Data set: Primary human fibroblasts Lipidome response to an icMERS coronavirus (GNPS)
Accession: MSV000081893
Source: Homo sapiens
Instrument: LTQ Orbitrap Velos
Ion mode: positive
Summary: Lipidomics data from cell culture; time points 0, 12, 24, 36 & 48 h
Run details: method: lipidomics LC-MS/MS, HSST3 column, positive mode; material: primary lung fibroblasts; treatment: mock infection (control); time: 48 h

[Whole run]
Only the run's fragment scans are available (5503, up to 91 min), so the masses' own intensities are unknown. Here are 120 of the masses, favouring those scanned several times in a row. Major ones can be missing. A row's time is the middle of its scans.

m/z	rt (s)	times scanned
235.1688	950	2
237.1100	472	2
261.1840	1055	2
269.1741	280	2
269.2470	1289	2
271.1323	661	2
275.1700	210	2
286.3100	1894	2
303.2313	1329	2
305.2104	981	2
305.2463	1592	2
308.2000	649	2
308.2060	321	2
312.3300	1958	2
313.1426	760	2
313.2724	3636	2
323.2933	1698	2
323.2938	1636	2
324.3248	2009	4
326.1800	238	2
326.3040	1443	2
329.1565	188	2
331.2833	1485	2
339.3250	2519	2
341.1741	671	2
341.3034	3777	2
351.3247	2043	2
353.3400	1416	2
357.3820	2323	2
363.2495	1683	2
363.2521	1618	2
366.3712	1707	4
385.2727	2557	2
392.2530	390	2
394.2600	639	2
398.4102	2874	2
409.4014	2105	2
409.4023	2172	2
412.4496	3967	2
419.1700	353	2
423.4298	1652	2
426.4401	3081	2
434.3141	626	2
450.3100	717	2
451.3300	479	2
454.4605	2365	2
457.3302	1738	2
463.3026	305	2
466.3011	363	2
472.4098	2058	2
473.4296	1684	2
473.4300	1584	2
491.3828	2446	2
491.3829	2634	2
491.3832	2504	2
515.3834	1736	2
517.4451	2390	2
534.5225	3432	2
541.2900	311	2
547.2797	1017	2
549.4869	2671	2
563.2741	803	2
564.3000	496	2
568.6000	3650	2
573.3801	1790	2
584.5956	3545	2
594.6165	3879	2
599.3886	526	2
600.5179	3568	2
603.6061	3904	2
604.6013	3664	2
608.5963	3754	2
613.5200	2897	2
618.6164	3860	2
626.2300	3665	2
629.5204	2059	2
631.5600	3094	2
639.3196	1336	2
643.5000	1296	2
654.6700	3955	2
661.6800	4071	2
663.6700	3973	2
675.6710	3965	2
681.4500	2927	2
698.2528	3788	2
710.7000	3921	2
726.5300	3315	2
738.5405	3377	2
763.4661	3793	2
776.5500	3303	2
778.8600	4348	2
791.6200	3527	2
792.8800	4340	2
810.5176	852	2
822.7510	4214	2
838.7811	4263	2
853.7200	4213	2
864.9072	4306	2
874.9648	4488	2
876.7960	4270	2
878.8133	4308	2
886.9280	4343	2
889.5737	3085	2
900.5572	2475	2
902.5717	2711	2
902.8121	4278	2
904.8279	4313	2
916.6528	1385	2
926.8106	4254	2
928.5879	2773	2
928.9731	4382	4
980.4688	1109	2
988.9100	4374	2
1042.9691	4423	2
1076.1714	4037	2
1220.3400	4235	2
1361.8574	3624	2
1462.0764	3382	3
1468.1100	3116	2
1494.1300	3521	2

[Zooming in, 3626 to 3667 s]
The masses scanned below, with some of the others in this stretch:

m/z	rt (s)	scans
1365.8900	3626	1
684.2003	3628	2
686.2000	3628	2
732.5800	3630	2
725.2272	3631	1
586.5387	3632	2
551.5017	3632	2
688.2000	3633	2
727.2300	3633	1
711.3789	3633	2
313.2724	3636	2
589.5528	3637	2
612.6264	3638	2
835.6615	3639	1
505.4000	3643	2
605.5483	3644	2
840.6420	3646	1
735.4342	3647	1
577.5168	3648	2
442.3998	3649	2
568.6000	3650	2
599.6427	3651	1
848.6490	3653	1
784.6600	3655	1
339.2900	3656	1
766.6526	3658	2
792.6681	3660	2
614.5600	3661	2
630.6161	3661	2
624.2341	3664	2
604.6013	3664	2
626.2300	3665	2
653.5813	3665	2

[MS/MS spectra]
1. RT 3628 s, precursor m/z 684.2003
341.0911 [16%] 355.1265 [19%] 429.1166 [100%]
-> Reads as siloxane background ion. A better scan would help confirm this. Confidence 0.93.

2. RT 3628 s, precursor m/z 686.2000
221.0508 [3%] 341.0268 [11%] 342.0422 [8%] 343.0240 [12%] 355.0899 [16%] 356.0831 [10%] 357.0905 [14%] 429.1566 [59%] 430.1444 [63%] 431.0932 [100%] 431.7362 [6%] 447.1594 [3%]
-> Reads as siloxane background ion. A better scan would help confirm this. Confidence 0.93.

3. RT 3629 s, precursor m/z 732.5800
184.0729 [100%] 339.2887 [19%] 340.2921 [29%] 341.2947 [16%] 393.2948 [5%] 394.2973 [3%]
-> Ion formula probably C41H81NO7P+. The selected precursor is its M+2 isotope peak. Confidence 0.74.

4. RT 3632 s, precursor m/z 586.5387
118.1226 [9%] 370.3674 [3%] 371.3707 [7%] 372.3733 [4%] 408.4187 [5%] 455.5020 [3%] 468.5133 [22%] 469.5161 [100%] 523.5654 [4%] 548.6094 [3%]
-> Ion formula probably C35H72NO5+. A better scan would help confirm this.

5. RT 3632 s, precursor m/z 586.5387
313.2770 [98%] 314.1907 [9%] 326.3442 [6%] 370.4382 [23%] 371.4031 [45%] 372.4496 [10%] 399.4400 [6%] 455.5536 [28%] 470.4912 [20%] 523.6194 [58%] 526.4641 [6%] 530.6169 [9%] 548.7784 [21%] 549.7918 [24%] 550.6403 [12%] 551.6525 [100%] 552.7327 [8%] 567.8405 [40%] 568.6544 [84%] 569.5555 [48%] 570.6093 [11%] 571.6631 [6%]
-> Ion formula probably C35H72NO5+.

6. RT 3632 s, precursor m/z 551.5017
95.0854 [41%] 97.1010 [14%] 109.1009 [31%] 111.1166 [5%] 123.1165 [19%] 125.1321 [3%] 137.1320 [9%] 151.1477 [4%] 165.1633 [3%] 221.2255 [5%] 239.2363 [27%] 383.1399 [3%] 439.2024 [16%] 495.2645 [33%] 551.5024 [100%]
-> The ion is C35H67O4+. Confidence 1.00. Class: Glycerolipids.
Assigned peaks:
95.0854 = C7H11+
97.1010 = C7H13+
109.1009 = C8H13+
111.1166 = C8H15+
123.1165 = C9H15+
125.1321 = C9H17+
137.1320 = C10H17+
151.1477 = C11H19+
165.1633 = C12H21+
221.2255 = C16H29+
239.2363 = C16H31O+
551.5024 = C35H67O4+ (precursor)

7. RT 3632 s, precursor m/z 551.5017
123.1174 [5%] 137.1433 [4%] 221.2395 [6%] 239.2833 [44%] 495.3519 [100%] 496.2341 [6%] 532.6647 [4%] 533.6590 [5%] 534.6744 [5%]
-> The ion is C35H67O4+. A better scan would help confirm this. Some main peaks are unassigned, so the spectrum may be mixed.

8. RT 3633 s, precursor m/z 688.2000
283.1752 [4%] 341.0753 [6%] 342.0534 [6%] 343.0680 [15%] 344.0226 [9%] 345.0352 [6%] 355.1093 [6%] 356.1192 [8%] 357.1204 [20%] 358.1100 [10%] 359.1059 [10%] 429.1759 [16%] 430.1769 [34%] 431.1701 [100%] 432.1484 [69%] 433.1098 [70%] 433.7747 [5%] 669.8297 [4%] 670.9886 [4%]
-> Tentative formulas, best first: C36H34NO13+ 0.40.

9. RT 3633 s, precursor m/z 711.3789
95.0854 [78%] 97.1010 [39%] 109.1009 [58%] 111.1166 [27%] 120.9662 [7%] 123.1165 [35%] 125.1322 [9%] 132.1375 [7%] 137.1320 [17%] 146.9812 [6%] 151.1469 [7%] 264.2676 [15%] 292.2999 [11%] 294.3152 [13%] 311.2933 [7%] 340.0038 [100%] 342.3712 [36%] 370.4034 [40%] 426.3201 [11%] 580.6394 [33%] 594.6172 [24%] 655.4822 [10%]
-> Small ions: 151.1469 C11H19+, 137.1320 C10H17+, 132.1375 C7H18NO+, 125.1322 C9H17+, 123.1165 C9H15+, 111.1166 C8H15+, 109.1009 C8H13+, 97.1010 C7H13+, 95.0854 C7H11+.

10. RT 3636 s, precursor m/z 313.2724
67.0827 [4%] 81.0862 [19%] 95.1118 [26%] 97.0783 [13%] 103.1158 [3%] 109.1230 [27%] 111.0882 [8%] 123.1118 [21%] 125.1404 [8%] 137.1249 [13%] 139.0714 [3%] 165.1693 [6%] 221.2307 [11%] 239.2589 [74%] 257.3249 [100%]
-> Ion formula probably C19H37O3+. A better scan would help confirm this. Some main peaks are unassigned, so the spectrum may be mixed.

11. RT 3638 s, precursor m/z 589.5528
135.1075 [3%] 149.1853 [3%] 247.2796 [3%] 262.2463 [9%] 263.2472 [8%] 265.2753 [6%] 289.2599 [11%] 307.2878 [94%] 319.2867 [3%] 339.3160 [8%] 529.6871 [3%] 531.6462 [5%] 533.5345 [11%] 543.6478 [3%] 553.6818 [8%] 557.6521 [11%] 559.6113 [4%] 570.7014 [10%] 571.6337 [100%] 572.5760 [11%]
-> The ion is C39H73O3+. A better scan would help confirm this. Some main peaks are unassigned, so the spectrum may be mixed.

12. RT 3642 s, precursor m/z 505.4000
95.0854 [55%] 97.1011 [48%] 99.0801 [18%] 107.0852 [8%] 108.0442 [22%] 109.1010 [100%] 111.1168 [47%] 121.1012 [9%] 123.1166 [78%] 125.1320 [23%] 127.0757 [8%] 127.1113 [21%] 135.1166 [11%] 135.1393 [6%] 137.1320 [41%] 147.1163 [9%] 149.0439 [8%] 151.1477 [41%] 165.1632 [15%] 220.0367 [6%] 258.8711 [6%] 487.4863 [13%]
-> Tentative formulas, best first: C30H53N2O4+ 0.22; C35H53O2+ 0.22; C28H58O5P+ 0.17. Small ions: 165.1632 C12H21+, 151.1477 C11H19+, 147.1163 C11H15+, 137.1320 C10H17+, 135.1166 C10H15+, 127.0757 C7H11O2+, 125.1320 C9H17+, 123.1166 C9H15+, 121.1012 C9H13+, 111.1168 C8H15+, 109.1010 C8H13+, 108.0442 C6H6NO+, 107.0852 C8H11+, 97.1011 C7H13+, 95.0854 C7H11+.

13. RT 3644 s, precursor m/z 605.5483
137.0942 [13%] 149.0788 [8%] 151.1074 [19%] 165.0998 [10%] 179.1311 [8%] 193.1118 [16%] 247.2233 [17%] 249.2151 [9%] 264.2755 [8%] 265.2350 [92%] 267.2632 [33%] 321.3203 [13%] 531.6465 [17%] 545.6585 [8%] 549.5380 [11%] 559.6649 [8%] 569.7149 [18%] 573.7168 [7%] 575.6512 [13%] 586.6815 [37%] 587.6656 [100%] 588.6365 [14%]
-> The ion is C39H73O4+. A better scan would help confirm this.

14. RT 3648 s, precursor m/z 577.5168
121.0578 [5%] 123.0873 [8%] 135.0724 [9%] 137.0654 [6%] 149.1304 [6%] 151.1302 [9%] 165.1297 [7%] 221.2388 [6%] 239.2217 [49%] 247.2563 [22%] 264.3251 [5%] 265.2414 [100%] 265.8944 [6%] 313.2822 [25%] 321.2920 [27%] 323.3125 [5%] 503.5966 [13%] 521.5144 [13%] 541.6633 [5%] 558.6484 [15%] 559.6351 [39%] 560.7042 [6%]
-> The ion is C37H69O4+. A better scan would help confirm this. Some main peaks are unassigned, so the spectrum may be mixed.

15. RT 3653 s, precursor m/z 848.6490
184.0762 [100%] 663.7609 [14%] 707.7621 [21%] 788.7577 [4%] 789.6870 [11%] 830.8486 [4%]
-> Likely formula C50H90NO7P ([M+H]+, ion C50H91NO7P+). Confidence 0.81. Class: Glycerophospholipids.
Assigned peaks:
184.0762 = C12H10NO+

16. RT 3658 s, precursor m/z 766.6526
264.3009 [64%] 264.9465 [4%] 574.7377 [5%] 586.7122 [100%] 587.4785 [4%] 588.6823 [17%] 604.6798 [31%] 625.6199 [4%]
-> The ion is C46H88NO7+. A better scan would help confirm this. Some main peaks are unassigned, so the spectrum may be mixed.

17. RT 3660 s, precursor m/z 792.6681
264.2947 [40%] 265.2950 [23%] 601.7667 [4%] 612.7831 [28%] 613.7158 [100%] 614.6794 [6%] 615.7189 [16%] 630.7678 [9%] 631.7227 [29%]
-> The ion is C48H90NO7+. A better scan would help confirm this. Some main peaks are unassigned, so the spectrum may be mixed.

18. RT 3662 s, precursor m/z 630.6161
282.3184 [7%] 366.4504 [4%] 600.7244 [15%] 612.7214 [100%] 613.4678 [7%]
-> The ion is C42H80NO2+. A better scan would help confirm this. Some main peaks are unassigned, so the spectrum may be mixed.

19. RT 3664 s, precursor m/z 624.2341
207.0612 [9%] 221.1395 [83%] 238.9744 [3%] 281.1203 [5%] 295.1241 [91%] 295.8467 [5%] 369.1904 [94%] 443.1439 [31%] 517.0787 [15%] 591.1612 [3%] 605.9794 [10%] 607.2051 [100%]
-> Reads as siloxane background ion. A better scan would help confirm this. Confidence 0.93.

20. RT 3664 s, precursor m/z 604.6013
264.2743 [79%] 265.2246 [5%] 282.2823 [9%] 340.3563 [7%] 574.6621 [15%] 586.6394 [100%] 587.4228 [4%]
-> Ion formula probably C40H78NO2+. Some main peaks are unassigned, so the spectrum may be mixed.

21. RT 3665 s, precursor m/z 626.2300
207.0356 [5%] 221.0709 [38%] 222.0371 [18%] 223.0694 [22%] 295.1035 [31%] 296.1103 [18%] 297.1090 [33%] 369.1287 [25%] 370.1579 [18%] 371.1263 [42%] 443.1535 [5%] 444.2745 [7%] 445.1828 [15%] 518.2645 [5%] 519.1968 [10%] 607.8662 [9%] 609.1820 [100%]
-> Reads as siloxane background ion. A better scan would help confirm this. Confidence 0.93.

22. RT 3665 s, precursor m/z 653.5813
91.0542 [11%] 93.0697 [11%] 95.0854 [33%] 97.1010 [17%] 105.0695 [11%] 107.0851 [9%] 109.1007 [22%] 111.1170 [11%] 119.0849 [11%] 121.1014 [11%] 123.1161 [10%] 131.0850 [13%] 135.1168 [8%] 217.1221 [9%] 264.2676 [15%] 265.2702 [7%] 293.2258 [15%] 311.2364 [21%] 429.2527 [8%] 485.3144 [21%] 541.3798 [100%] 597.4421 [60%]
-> Small ions: 135.1168 C10H15+, 131.0850 C10H11+, 123.1161 C9H15+, 121.1014 C9H13+, 119.0849 C9H11+, 111.1170 C8H15+, 109.1007 C8H13+, 107.0851 C8H11+, 105.0695 C8H9+, 97.1010 C7H13+, 95.0854 C7H11+, 93.0697 C7H9+, 91.0542 C7H7+.

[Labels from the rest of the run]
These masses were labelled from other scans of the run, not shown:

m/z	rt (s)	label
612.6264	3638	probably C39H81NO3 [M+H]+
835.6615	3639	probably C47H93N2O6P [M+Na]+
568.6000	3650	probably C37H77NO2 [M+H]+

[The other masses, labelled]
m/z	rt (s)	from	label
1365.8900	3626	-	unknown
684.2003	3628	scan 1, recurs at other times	probably a siloxane background ion (perhaps background, or a peak's tail)
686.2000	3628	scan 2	probably a siloxane background ion
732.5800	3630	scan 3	perhaps an isotope peak of C41H81NO7P+
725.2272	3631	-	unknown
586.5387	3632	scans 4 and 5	tentatively C35H72NO5+
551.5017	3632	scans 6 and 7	C35H67O4+
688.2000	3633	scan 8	unknown
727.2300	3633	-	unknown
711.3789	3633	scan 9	unknown
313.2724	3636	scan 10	tentatively C19H37O3+ (the spectrum may be mixed)
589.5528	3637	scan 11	probably C39H73O3+ (the spectrum may be mixed)
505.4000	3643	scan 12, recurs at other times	unknown (perhaps background, or a peak's tail)
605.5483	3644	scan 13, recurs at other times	probably C39H73O4+ (perhaps background, or a peak's tail)
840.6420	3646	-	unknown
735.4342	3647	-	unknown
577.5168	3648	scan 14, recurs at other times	probably C37H69O4+ (the spectrum may be mixed) (perhaps background, or a peak's tail)
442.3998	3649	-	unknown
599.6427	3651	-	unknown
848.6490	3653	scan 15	probably C50H90NO7P [M+H]+
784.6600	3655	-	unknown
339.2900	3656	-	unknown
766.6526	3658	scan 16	probably C46H88NO7+ (the spectrum may be mixed)
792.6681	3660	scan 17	probably C48H90NO7+ (the spectrum may be mixed)
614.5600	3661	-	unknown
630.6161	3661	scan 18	probably C42H80NO2+ (the spectrum may be mixed)
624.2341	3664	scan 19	probably a siloxane background ion
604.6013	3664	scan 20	tentatively C40H78NO2+ (the spectrum may be mixed)
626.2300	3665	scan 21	probably a siloxane background ion
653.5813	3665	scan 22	unknown